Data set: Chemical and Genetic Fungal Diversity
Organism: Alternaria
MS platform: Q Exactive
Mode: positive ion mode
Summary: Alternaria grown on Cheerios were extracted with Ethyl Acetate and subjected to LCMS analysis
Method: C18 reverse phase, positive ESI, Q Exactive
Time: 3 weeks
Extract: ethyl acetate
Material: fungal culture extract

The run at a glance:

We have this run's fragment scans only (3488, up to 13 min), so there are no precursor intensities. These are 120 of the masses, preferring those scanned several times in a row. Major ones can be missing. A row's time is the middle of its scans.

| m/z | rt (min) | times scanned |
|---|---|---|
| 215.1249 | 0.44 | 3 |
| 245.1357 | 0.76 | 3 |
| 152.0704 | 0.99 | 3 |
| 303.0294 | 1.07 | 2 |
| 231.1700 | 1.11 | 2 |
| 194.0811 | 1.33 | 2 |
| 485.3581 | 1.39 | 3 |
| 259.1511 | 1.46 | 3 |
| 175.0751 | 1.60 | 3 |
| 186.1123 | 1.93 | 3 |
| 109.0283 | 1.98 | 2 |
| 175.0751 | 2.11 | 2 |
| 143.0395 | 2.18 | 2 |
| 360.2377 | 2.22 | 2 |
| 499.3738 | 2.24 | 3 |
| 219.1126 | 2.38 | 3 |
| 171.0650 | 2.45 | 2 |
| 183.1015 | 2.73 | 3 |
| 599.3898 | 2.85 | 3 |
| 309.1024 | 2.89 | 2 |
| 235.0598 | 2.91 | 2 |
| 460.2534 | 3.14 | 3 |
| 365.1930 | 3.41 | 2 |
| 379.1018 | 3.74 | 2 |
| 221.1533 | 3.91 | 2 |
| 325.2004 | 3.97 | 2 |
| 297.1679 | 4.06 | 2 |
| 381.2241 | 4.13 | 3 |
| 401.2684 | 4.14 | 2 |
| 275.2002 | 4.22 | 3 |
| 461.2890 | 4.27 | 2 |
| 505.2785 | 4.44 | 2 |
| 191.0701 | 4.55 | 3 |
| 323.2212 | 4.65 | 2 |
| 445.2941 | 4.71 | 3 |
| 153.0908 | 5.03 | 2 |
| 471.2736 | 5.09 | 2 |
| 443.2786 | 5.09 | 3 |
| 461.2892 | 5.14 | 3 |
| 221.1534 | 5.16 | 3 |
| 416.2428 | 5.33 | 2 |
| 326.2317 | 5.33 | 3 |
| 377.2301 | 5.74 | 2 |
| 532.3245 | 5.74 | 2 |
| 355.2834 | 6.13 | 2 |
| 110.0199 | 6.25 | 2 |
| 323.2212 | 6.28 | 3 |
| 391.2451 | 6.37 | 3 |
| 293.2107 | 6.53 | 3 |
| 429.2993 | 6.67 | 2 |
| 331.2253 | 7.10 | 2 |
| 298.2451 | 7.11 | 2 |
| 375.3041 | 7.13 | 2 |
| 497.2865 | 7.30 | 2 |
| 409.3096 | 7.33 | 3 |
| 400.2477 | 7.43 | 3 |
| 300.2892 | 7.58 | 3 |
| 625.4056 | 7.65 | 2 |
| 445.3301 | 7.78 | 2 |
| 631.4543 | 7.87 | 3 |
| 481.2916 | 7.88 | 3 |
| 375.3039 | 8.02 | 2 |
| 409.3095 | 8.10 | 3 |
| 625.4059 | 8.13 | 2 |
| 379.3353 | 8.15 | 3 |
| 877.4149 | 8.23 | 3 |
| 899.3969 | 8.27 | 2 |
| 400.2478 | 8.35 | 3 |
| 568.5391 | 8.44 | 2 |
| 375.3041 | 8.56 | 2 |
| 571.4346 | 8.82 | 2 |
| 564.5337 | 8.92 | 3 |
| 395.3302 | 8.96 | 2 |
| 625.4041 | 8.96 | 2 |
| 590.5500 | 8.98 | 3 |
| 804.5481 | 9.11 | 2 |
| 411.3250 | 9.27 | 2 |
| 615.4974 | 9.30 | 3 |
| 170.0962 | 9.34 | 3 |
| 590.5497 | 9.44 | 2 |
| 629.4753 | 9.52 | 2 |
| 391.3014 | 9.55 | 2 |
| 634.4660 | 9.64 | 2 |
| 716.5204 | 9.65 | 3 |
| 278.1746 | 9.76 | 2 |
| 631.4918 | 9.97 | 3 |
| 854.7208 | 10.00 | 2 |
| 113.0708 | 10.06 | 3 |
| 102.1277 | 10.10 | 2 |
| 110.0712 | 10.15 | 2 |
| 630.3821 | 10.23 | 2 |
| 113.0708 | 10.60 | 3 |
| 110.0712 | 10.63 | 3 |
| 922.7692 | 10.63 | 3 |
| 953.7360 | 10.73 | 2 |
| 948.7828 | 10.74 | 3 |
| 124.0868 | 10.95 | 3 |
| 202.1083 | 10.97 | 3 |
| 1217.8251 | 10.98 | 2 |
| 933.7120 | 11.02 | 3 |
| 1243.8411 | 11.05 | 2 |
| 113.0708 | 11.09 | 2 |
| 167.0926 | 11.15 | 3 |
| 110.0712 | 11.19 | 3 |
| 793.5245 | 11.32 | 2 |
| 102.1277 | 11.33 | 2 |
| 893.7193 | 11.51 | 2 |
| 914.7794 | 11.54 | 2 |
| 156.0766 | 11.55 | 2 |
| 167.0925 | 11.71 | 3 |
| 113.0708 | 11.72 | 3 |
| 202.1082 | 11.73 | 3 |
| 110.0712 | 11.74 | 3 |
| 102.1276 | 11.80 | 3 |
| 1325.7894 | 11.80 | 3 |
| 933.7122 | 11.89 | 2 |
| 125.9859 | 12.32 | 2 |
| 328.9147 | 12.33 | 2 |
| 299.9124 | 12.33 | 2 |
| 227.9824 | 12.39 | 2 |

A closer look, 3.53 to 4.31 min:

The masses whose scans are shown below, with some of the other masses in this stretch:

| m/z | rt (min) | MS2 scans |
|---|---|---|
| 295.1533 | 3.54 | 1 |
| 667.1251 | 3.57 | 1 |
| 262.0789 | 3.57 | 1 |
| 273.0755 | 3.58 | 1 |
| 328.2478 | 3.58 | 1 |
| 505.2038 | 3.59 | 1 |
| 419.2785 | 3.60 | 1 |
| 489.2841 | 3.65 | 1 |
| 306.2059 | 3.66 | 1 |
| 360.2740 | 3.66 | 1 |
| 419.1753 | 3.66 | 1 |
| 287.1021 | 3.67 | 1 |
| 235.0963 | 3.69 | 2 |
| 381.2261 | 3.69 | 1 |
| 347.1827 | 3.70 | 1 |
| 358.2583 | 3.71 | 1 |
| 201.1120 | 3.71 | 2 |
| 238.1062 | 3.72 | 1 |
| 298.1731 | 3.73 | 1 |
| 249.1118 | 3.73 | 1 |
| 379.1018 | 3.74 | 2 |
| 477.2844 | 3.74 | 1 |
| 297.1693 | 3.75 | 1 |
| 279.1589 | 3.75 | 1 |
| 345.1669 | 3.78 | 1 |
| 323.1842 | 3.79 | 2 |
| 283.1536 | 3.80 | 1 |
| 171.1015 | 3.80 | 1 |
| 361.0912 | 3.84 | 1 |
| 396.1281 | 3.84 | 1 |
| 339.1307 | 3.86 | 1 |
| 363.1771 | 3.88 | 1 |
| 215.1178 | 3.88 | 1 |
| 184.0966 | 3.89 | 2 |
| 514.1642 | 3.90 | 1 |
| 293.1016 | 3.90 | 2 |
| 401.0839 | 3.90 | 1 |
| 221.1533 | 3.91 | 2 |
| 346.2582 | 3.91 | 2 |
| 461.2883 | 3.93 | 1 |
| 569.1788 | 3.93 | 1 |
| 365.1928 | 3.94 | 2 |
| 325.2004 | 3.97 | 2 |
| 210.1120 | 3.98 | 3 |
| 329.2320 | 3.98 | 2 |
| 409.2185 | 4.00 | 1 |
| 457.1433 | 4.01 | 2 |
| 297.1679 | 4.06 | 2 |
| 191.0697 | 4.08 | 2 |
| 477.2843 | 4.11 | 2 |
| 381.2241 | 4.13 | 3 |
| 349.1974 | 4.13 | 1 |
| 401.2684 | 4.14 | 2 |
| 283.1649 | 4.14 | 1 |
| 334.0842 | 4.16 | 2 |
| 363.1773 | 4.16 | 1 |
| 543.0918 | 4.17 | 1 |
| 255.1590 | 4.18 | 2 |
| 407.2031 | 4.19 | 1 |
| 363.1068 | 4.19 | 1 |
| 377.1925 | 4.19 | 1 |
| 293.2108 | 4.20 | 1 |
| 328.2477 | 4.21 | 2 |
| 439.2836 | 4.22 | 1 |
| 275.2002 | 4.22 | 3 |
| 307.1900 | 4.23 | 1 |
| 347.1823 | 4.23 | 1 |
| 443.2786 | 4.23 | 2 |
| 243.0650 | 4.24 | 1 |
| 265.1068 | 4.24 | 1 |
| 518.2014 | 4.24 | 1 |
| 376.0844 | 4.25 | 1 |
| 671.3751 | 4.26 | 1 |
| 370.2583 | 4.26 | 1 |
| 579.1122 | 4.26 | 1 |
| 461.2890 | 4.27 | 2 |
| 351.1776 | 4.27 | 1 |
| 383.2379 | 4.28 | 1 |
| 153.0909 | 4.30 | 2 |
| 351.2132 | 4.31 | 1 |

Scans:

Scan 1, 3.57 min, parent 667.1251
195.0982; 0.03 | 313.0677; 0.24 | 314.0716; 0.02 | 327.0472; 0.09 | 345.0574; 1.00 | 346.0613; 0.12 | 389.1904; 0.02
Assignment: Tentative composition C30H28NaO16+. Another ion of the same compound would help confirm this.
Annotated peaks:
313.0677 C15H14NaO6+
327.0472 C15H12NaO7+
345.0574 C15H14NaO8+

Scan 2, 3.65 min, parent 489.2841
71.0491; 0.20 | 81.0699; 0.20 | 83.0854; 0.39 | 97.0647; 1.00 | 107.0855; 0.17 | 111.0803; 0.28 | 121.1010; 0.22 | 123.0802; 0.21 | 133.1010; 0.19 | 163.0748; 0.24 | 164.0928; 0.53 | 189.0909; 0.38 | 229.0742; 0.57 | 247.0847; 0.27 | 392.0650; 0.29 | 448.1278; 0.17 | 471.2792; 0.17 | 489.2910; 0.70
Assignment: Fragments with one fitting formula: 164.0928 C7H10N5+, 133.1010 C10H13+, 123.0802 C8H11O+, 111.0803 C7H11O+, 107.0855 C8H11+, 97.0647 C6H9O+, 83.0854 C6H11+, 81.0699 C6H9+, 71.0491 C4H7O+.

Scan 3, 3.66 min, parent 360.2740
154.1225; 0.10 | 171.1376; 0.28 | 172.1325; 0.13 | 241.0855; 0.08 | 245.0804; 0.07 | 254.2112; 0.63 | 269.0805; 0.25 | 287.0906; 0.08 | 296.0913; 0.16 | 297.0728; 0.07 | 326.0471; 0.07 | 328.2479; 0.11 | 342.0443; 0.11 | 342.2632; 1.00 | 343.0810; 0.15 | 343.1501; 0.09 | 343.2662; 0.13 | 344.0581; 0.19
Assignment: C19H38NO5+; most likely C19H37NO5 as [M+H]+. No structure assigned. This scan alone may not settle the call.
Annotated peaks:
154.1225 C9H16NO+
171.1376 C10H19O2+
172.1325 C9H18NO2+
254.2112 C15H28NO2+
328.2479 C18H34NO4+ (CH4O lost)
342.2632 C19H36NO4+ (H2O lost)

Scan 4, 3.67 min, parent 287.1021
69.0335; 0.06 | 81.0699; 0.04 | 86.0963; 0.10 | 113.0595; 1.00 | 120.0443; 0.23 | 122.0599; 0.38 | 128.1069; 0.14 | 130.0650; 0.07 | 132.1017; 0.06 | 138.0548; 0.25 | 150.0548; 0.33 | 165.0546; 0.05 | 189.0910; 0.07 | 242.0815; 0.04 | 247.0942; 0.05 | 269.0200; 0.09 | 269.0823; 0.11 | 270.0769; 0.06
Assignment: Composition C15H15N2O4+; not identified further.
Annotated peaks:
69.0335 C4H5O+
81.0699 C6H9+
113.0595 C6H9O2+
120.0443 C7H6NO+
122.0599 C7H8NO+
130.0650 C9H8N+
138.0548 C7H8NO2+
150.0548 C8H8NO2+
165.0546 C9H9O3+
189.0910 C12H13O2+ (C3H2N2O2 lost)

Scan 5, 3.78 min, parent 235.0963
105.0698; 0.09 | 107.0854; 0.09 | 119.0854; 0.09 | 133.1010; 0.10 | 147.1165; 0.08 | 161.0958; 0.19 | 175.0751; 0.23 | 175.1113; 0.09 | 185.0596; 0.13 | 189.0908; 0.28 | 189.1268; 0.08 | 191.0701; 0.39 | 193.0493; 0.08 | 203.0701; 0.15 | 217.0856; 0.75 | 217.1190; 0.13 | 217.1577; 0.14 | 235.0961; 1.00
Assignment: C13H15O4+; most likely C13H14O4 as [M+H]+. No structure assigned.
Annotated peaks:
105.0698 C8H9+
107.0854 C8H11+
119.0854 C9H11+
133.1010 C10H13+
147.1165 C11H15+ (C2O4 lost)
161.0958 C11H13O+ (C2H2O3 lost)
175.0751 C11H11O2+ (C2H4O2 lost)
185.0596 C12H9O2+
189.0908 C12H13O2+ (CH2O2 lost)
191.0701 C11H11O3+ (C2H4O lost)
193.0493 C10H9O4+ (C3H6 lost)
203.0701 C12H11O3+ (CH4O lost)
217.0856 C13H13O3+ (H2O lost)
235.0961 C13H15O4+ precursor

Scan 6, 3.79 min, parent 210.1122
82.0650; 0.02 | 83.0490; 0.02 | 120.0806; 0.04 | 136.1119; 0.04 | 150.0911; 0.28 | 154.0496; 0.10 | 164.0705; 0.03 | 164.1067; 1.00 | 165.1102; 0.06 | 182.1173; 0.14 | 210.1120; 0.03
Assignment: Composition C11H16NO3+; not identified further.
Annotated peaks:
120.0806 C8H10N+ (C3H6O3 lost)
150.0911 C9H12NO+ (C2H4O2 lost)
154.0496 C7H8NO3+ (C4H8 lost)
164.1067 C10H14NO+ (CH2O2 lost)
182.1173 C10H16NO2+ (CO lost)
210.1120 C11H16NO3+ precursor

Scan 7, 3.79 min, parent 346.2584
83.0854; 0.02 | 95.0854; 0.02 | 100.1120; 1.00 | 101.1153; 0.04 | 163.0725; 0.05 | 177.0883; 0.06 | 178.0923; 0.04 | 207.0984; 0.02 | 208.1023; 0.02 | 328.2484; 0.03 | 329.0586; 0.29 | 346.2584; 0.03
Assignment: Composition C18H36NO5+; not identified further. Another ion of the same compound would help confirm this.
Annotated peaks:
100.1120 C6H14N+
346.2584 C18H36NO5+ precursor

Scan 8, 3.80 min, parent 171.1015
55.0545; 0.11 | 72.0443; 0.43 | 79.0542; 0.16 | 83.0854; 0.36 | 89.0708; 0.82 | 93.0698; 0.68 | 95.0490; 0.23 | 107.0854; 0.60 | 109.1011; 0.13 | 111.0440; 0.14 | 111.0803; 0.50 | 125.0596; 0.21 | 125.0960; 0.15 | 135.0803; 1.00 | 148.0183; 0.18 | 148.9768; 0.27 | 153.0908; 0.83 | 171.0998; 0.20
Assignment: C9H15O3+; most likely C9H14O3 as [M+H]+. No structure assigned.
Annotated peaks:
55.0545 C4H7+
79.0542 C6H7+ (C3H8O3 lost)
83.0854 C6H11+ (C3H4O3 lost)
93.0698 C7H9+ (C2H6O3 lost)
95.0490 C6H7O+ (C3H8O2 lost)
107.0854 C8H11+ (CH2O2 + H2O lost)
109.1011 C8H13+ (CH2O3 lost)
111.0440 C6H7O2+ (C3H8O lost)
111.0803 C7H11O+ (C2H4O2 lost)
125.0596 C7H9O2+ (C2H6O lost)
125.0960 C8H13O+ (CH2O2 lost)
135.0803 C9H11O+ (2 H2O lost)
153.0908 C9H13O2+ (H2O lost)
171.0998 C9H15O3+ precursor

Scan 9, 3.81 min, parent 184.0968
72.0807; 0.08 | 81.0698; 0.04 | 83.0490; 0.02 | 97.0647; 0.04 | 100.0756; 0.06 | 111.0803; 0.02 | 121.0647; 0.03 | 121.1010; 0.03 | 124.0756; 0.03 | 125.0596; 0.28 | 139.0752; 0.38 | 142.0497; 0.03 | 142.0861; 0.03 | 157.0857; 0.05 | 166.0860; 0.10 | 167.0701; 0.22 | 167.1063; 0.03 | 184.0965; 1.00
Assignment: C9H14NO3+; most likely C9H13NO3 as [M+H]+. No structure assigned.
Annotated peaks:
72.0807 C4H10N+
81.0698 C6H9+
83.0490 C5H7O+
97.0647 C6H9O+ (C3H5NO2 lost)
100.0756 C5H10NO+ (C4H4O2 lost)
111.0803 C7H11O+ (C2H3NO2 lost)
121.0647 C8H9O+ (CH5NO2 lost)
124.0756 C7H10NO+ (C2H4O2 lost)
125.0596 C7H9O2+ (C2H5NO lost)
139.0752 C8H11O2+ (CH3NO lost)
142.0497 C6H8NO3+ (C3H6 lost)
142.0861 C7H12NO2+ (C2H2O lost)
157.0857 C8H13O3+ (HCN lost)
166.0860 C9H12NO2+ (H2O lost)
167.0701 C9H11O3+ (NH3 lost)
184.0965 C9H14NO3+ precursor
Candidates for C9H13NO3 [M+H]+, with the chance of each:
3-Aipta, CC(=O)C1=C(O)C(C(C)C)NC1=O (0.15)
something else (0.85)

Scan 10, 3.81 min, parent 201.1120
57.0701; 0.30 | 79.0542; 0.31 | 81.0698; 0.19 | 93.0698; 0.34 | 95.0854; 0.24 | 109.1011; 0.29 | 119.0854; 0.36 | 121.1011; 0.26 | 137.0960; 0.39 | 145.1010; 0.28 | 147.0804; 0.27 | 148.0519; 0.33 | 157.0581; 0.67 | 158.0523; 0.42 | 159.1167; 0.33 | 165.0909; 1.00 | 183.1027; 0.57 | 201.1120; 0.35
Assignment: C10H17O4+; most likely C10H16O4 as [M+H]+. No structure assigned.
Annotated peaks:
57.0701 C4H9+
79.0542 C6H7+
81.0698 C6H9+
93.0698 C7H9+
95.0854 C7H11+
109.1011 C8H13+ (C2H4O4 lost)
119.0854 C9H11+
137.0960 C9H13O+ (CH2O2 + H2O lost)
147.0804 C10H11O+ (3 H2O lost)
165.0909 C10H13O2+ (2 H2O lost)
201.1120 C10H17O4+ precursor

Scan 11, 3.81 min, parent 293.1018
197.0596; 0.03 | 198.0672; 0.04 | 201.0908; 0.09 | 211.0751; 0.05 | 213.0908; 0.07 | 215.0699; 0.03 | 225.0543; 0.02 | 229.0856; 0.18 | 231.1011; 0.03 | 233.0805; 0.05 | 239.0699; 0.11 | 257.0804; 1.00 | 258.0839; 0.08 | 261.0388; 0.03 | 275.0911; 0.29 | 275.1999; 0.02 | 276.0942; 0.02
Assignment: Neutral formula C15H16O6 ([M+H]+); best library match Altenuene, SMILES c12c(O)cc(OC)cc1C1=CC(O)C(O)CC1(C)OC2=O. (Organoheterocyclic compounds / Benzopyrans).
Annotated peaks:
197.0596 C13H9O2+
201.0908 C13H13O2+ (C2H4O4 lost)
211.0751 C14H11O2+
213.0908 C14H13O2+ (CH4O4 lost)
215.0699 C13H11O3+ (C2H6O3 lost)
225.0543 C14H9O3+
229.0856 C14H13O3+ (CH2O2 + H2O lost)
231.1011 C14H15O3+ (CH2O3 lost)
239.0699 C15H11O3+ (3 H2O lost)
257.0804 C15H13O4+ (2 H2O lost)
275.0911 C15H15O5+ (H2O lost)

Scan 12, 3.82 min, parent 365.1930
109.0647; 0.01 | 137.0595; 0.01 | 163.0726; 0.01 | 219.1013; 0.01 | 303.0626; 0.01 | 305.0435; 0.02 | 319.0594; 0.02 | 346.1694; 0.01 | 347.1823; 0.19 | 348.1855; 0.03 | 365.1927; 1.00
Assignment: Composition C18H30NaO6+; not identified further.
Annotated peaks:
347.1823 C18H28NaO5+ (H2O lost)
365.1927 C18H30NaO6+ precursor
Candidates for C18H30O6 [M+Na]+, with the chance of each:
2,3-Dinor-6-keto-prostaglandin F1 a, CCCCCC(O)C=CC1C(O)CC(O)C1CC(=O)CCC(=O)O (0.29)
something else (0.71)

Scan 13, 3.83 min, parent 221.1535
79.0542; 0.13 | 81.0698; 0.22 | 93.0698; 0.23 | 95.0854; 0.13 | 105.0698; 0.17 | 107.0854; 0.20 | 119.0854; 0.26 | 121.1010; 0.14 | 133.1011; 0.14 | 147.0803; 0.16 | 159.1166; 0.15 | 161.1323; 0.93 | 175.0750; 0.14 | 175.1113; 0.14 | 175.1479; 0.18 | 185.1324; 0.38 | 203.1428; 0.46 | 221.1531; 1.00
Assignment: C14H21O2+; most likely C14H20O2 as [M+H]+. No structure assigned.
Annotated peaks:
79.0542 C6H7+
81.0698 C6H9+
93.0698 C7H9+
95.0854 C7H11+
105.0698 C8H9+
107.0854 C8H11+
119.0854 C9H11+
133.1011 C10H13+ (C4H8O2 lost)
147.0803 C10H11O+ (C4H10O lost)
159.1166 C12H15+ (C2H6O2 lost)
161.1323 C12H17+ (C2H4O2 lost)
175.1113 C12H15O+ (C2H6O lost)
175.1479 C13H19+ (CH2O2 lost)
185.1324 C14H17+ (2 H2O lost)
203.1428 C14H19O+ (H2O lost)
221.1531 C14H21O2+ precursor

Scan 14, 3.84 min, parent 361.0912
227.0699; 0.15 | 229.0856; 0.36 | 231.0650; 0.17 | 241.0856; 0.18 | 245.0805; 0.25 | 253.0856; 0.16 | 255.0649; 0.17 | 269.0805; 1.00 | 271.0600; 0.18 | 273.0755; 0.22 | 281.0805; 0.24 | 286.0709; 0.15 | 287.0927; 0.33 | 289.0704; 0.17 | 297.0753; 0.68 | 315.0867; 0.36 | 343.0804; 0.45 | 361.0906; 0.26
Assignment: Composition C18H17O8+; not identified further.
Annotated peaks:
227.0699 C14H11O3+
229.0856 C14H13O3+
231.0650 C13H11O4+
241.0856 C15H13O3+
245.0805 C14H13O4+
253.0856 C16H13O3+
255.0649 C15H11O4+
269.0805 C16H13O4+ (C2H4O4 lost)
271.0600 C15H11O5+ (C3H6O3 lost)
273.0755 C15H13O5+ (C3H4O3 lost)
281.0805 C17H13O4+ (CH4O4 lost)
289.0704 C15H13O6+ (C3H4O2 lost)
297.0753 C17H13O5+ (CH2O2 + H2O lost)
315.0867 C17H15O6+ (CH2O2 lost)
343.0804 C18H15O7+ (H2O lost)
361.0906 C18H17O8+ precursor

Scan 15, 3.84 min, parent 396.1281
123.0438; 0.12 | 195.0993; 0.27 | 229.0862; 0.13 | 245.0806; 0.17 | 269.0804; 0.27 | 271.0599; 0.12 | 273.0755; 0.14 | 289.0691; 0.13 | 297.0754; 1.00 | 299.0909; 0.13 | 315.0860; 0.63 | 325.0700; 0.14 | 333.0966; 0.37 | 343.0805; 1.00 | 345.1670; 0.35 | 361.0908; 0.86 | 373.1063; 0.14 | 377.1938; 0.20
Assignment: C18H22NO9+; most likely C18H18O9 as [M+NH4]+. No structure assigned.
Annotated peaks:
123.0438 C7H7O2+
229.0862 C14H13O3+
245.0806 C14H13O4+
269.0804 C16H13O4+
271.0599 C15H11O5+
273.0755 C15H13O5+
297.0754 C17H13O5+
299.0909 C17H15O5+
315.0860 C17H15O6+
325.0700 C18H13O6+
333.0966 C17H17O7+ (CH5NO2 lost)
343.0805 C18H15O7+ (2 H2O + NH3 lost)
361.0908 C18H17O8+ (H2O + NH3 lost)

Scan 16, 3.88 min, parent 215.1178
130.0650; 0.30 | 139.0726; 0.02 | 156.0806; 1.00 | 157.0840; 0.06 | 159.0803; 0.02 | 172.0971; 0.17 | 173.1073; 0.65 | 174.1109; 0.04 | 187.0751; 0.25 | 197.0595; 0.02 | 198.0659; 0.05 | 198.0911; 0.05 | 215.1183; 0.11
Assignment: C13H15N2O+; most likely C13H14N2O as [M+H]+. No structure assigned.
Annotated peaks:
130.0650 C9H8N+ (C4H7NO lost)
156.0806 C11H10N+ (C2H5NO lost)
173.1073 C11H13N2+ (C2H2O lost)
198.0911 C13H12NO+ (NH3 lost)
215.1183 C13H15N2O+ precursor

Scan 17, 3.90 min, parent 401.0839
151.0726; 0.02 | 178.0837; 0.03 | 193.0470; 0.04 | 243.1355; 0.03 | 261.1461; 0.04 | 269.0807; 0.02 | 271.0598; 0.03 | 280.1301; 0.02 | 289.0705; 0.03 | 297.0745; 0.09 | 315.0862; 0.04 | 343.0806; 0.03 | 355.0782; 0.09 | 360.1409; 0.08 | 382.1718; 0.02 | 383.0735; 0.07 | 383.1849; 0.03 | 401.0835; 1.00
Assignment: Elutes with scan 15, and the two masses fit one molecule, C18H18O9, as [M+NH4]+ there and [M+Na]+ here. That would make the ion C18H18NaO9+.
Annotated peaks:
151.0726 C7H12NaO2+
193.0470 C8H10NaO4+
269.0807 C16H13O4+
271.0598 C15H11O5+
289.0705 C15H13O6+
297.0745 C17H13O5+
315.0862 C17H15O6+ (CH3NaO3 lost)
343.0806 C18H15O7+
355.0782 C17H16NaO7+ (CH2O2 lost)
383.0735 C18H16NaO8+ (H2O lost)
401.0835 C18H18NaO9+ precursor

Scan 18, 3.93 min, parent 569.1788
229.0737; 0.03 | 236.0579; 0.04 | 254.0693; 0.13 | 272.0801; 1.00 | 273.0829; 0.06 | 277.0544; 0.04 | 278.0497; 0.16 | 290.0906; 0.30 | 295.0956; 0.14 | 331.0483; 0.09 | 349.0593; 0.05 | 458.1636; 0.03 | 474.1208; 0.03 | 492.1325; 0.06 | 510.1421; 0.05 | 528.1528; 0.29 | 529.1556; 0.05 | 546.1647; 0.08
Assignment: Ranked ion formulas (unconfirmed): C25H33N2O11S+, score 0.33.

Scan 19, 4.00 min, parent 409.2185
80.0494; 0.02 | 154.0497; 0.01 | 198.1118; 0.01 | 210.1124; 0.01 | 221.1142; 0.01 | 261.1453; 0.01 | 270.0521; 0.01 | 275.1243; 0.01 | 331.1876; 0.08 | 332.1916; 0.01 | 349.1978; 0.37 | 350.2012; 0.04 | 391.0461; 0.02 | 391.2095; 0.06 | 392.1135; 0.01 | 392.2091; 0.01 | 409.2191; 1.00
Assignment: C20H34NaO7+; most likely C20H34O7 as [M+Na]+. No structure assigned.
Annotated peaks:
331.1876 C18H28NaO4+ (C2H6O3 lost)
349.1978 C18H30NaO5+ (C2H4O2 lost)
391.2095 C20H32NaO6+ (H2O lost)
409.2191 C20H34NaO7+ precursor

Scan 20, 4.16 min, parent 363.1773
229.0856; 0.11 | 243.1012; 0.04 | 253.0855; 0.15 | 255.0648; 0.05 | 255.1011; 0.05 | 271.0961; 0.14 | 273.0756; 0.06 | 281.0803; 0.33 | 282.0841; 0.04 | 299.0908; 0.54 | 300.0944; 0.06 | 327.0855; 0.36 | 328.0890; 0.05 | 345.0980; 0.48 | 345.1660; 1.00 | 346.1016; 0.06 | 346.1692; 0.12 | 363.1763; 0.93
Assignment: Tentative composition C18H28NaO6+.

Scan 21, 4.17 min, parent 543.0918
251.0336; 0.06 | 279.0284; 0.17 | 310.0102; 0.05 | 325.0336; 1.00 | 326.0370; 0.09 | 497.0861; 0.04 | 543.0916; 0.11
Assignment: Not annotated.

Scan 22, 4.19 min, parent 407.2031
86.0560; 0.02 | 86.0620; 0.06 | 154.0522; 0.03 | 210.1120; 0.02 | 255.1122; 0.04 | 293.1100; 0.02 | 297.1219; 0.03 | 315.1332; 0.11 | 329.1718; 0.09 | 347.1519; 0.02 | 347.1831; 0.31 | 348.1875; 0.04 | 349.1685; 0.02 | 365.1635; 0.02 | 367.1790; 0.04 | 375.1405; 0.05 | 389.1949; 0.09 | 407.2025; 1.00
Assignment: Composition C20H32NaO7+; not identified further.

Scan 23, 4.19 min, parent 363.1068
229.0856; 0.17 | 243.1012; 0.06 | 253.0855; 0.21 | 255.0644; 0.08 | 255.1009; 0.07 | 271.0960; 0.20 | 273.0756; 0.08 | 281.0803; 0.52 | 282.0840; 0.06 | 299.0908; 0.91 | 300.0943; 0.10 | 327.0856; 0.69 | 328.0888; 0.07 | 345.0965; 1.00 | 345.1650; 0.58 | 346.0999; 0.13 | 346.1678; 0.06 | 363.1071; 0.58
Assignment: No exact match. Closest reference: Lactucin, C=C1C(=O)OC2C3C(CO)=CC(=O)C3=C(C)CC(O)C12 ([M+H]+ 277.1071), shifted by +86.0004 (+C3H2O3). Ion C18H19O8+, neutral C18H18O8. Treat the relationship as a lead only.
Annotated peaks:
229.0856 C14H13O3+
243.1012 C15H15O3+
253.0855 C16H13O3+
255.1009 C16H15O3+
271.0960 C16H15O4+ (C2H4O4 lost)
273.0756 C15H13O5+ (C3H6O3 lost)
281.0803 C17H13O4+
299.0908 C17H15O5+ (CH2O2 + H2O lost)
327.0856 C18H15O6+ (2 H2O lost)
345.0965 C18H17O7+ (H2O lost)
363.1071 C18H19O8+ precursor

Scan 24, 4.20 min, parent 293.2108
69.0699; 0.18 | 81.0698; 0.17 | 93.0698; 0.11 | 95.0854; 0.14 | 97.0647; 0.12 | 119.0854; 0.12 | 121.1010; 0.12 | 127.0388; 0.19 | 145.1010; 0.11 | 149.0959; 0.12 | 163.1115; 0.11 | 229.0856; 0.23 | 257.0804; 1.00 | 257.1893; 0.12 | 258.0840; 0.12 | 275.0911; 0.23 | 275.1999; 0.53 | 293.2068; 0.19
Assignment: Composition C18H29O3+; not identified further.
Annotated peaks:
69.0699 C5H9+
81.0698 C6H9+
93.0698 C7H9+
95.0854 C7H11+
97.0647 C6H9O+
119.0854 C9H11+
127.0388 C6H7O3+
145.1010 C11H13+
149.0959 C10H13O+
163.1115 C11H15O+
257.1893 C18H25O+ (2 H2O lost)
275.1999 C18H27O2+ (H2O lost)

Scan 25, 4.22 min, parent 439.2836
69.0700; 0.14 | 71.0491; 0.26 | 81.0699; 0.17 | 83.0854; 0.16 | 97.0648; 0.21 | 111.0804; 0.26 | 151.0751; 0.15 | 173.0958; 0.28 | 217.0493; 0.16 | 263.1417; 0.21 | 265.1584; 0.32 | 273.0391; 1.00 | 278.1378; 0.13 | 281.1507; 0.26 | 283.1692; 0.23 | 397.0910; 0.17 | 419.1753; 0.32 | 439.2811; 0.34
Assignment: Tentative composition C28H39O4+.
Annotated peaks:
69.0700 C5H9+
71.0491 C4H7O+
81.0699 C6H9+
83.0854 C6H11+
97.0648 C6H9O+
111.0804 C7H11O+
151.0751 C9H11O2+
173.0958 C12H13O+
217.0493 C12H9O4+
265.1584 C19H21O+
283.1692 C19H23O2+
439.2811 C28H39O4+ precursor

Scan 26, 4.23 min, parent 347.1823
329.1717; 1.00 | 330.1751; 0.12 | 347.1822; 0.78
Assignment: C18H28NaO5+; most likely C18H28O5 as [M+Na]+. No structure assigned.
Annotated peaks:
329.1717 C18H26NaO4+ (H2O lost)
347.1822 C18H28NaO5+ precursor
Candidates for C18H28O5 [M+Na]+, with the chance of each:
Hymeglusin, CC(=CC(=O)O)C=C(C)CC(C)CCCCC1OC(=O)C1CO (0.24)
CCC1C(=O)CC(O)C1C=CC(O)CC=CCCCCC(=O)O (0.07)
CCC(O)C=CC1C(O)CC(=O)C1CC=CCCCCC(=O)O (0.04)
CCC=CCC1C(O)CC(=O)C1C=CC(O)CCCCC(=O)O (0.04)
something else (0.61)

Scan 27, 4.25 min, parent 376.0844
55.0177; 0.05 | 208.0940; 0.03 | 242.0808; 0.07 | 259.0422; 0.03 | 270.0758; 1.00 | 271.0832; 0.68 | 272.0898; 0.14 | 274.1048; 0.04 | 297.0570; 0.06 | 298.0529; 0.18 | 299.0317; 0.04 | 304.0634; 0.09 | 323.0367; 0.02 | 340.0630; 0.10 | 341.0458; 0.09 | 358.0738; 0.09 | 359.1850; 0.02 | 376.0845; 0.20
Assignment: C18H18NO6S+; most likely C18H17NO6S as [M+H]+. No structure assigned.
Annotated peaks:
55.0177 C3H3O+
242.0808 C14H12NO3+
270.0758 C15H12NO4+
271.0832 C15H13NO4+•
297.0570 C17H13O3S+ (CH5NO3 lost)
298.0529 C16H12NO3S+ (C2H6O3 lost)
304.0634 C15H14NO4S+ (C3H4O2 lost)
340.0630 C18H14NO4S+ (2 H2O lost)
358.0738 C18H16NO5S+ (H2O lost)
376.0845 C18H18NO6S+ precursor

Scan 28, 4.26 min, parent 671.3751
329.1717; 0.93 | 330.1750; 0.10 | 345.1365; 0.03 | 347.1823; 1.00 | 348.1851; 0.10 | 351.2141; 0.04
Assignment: Appears at about the same time as scan 26, and together they fit one molecule, C18H28O5, as [M+Na]+ there and [2M+Na]+ here. The ion is then C36H56NaO10+.
Annotated peaks:
329.1717 C18H26NaO4+
347.1823 C18H28NaO5+

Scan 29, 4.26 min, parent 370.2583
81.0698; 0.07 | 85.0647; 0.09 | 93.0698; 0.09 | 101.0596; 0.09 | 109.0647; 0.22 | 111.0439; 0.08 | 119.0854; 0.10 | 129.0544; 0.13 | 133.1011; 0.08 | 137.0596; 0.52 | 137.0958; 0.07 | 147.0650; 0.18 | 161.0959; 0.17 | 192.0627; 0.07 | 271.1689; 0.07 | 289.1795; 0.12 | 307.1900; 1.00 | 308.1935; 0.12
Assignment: C20H36NO5+; most likely C20H32O5 as [M+NH4]+. No structure assigned.
Annotated peaks:
81.0698 C6H9+
85.0647 C5H9O+
93.0698 C7H9+
101.0596 C5H9O2+
109.0647 C7H9O+
111.0439 C6H7O2+
119.0854 C9H11+
129.0544 C6H9O3+
133.1011 C10H13+
137.0596 C8H9O2+
137.0958 C9H13O+
147.0650 C6H11O4+
161.0959 C11H13O+
271.1689 C18H23O2+
289.1795 C18H25O3+
307.1900 C18H27O4+

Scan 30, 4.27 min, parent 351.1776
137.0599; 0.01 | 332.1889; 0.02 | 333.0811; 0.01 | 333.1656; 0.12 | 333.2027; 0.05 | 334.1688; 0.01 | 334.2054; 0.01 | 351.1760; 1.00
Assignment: Tentative composition C17H28NaO6+.

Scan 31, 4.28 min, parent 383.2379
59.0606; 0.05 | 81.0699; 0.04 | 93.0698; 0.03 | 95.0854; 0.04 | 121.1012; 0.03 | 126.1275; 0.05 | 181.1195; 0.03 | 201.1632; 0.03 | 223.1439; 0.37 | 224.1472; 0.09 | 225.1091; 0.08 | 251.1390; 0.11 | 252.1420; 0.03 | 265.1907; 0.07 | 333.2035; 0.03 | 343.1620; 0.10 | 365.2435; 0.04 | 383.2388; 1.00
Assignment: Fragments with one fitting formula: 126.1275 C8H16N+, 95.0854 C7H11+, 93.0698 C7H9+, 81.0699 C6H9+, 59.0606 C2H7N2+.

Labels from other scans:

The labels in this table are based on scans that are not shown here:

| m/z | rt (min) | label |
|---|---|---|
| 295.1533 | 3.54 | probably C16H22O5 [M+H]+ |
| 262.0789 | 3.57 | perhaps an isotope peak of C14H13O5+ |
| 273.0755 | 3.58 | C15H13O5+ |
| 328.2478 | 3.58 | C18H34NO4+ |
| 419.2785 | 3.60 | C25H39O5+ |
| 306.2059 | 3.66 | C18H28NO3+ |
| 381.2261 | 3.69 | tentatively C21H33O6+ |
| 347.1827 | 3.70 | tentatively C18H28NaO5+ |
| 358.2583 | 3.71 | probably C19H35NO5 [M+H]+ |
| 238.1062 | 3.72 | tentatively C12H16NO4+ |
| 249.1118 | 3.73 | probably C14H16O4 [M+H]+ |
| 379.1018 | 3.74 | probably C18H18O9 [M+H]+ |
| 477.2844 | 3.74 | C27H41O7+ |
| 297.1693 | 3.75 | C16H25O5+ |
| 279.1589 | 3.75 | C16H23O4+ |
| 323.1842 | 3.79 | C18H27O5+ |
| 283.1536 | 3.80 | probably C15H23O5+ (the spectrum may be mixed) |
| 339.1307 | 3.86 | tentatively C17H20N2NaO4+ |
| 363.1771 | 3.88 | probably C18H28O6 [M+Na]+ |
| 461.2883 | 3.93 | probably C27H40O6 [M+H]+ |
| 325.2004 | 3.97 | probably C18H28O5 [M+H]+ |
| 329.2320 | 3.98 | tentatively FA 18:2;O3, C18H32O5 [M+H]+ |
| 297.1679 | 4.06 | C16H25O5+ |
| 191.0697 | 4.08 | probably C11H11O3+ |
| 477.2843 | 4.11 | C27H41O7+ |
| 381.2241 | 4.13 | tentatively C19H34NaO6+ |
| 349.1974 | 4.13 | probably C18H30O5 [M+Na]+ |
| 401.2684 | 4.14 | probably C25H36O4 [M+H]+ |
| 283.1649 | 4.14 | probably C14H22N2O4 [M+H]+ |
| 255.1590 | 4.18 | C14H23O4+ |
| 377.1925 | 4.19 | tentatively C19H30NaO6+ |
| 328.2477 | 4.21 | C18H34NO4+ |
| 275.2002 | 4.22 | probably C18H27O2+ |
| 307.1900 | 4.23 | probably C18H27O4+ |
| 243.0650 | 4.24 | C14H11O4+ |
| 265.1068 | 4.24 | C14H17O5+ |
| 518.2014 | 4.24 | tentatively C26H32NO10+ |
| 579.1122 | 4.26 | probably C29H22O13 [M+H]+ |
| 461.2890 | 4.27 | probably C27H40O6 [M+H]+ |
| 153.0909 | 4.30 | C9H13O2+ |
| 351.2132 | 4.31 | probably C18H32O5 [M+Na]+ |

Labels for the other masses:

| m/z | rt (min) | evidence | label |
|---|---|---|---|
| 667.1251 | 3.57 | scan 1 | tentatively C30H28NaO16+ |
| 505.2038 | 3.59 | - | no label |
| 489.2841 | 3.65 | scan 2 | no label |
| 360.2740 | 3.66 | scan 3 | probably C19H37NO5 [M+H]+ |
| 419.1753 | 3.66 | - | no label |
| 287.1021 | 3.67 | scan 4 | C15H15N2O4+ |
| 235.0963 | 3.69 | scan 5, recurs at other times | probably C13H14O4 [M+H]+ (perhaps background, or a peak's tail) |
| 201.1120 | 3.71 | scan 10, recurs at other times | probably C10H16O4 [M+H]+ (perhaps background, or a peak's tail) |
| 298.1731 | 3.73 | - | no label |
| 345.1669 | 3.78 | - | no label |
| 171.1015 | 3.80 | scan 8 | probably C9H14O3 [M+H]+ |
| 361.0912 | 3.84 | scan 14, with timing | probably [M+H-H2O]+ of the molecule that gives 396.1281 (C18H18O9) |
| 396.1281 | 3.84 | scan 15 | probably C18H18O9 [M+NH4]+ |
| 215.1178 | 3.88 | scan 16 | probably C13H14N2O [M+H]+ |
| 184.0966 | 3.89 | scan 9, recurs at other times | probably C9H13NO3 [M+H]+ (perhaps background, or a peak's tail) |
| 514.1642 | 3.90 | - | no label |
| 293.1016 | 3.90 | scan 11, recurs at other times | putatively Altenuene, C15H16O6 [M+H]+ (perhaps background, or a peak's tail) |
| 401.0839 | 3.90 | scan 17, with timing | probably [M+Na]+ of the molecule that gives 396.1281 (C18H18O9) |
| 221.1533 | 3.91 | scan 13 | probably C14H20O2 [M+H]+ |
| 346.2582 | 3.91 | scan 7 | probably C18H36NO5+ |
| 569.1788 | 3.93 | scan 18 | no label |
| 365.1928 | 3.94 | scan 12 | C18H30NaO6+ |
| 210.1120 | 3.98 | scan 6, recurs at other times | C11H16NO3+ (perhaps background, or a peak's tail) |
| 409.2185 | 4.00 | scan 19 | probably C20H34O7 [M+Na]+ |
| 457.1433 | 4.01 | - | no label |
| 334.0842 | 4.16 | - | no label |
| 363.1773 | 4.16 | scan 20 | tentatively C18H28NaO6+ |
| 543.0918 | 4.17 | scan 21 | no label |
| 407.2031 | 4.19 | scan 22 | probably C20H32NaO7+ |
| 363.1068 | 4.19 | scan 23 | probably C18H18O8 [M+H]+ |
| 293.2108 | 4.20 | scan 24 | C18H29O3+ |
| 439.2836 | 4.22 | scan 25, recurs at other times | tentatively C28H39O4+ (perhaps background, or a peak's tail) |
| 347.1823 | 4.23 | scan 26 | probably C18H28O5 [M+Na]+ |
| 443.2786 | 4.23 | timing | probably [M+H-H2O]+ of the molecule that gives 461.2890 (C27H40O6) |
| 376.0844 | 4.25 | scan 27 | probably C18H17NO6S [M+H]+ |
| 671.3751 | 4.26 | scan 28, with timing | probably [2M+Na]+ of the molecule that gives 347.1823 (C18H28O5) |
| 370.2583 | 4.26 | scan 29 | probably C20H32O5 [M+NH4]+ |
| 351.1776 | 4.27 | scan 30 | tentatively C17H28NaO6+ |
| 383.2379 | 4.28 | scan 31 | no label |

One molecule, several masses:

- At 3.84 min, 3 masses probably come from one molecule, C18H18O9: 396.1281 [M+NH4]+, 401.0839 [M+Na]+ and 361.0912 [M+H-H2O]+.
- At 4.23 min, 2 masses probably come from one molecule, C18H28O5: 347.1823 [M+Na]+ and 671.3751 [2M+Na]+.
- At 4.27 min, 2 masses probably come from one molecule, C27H40O6: 461.2890 [M+H]+ and 443.2786 [M+H-H2O]+.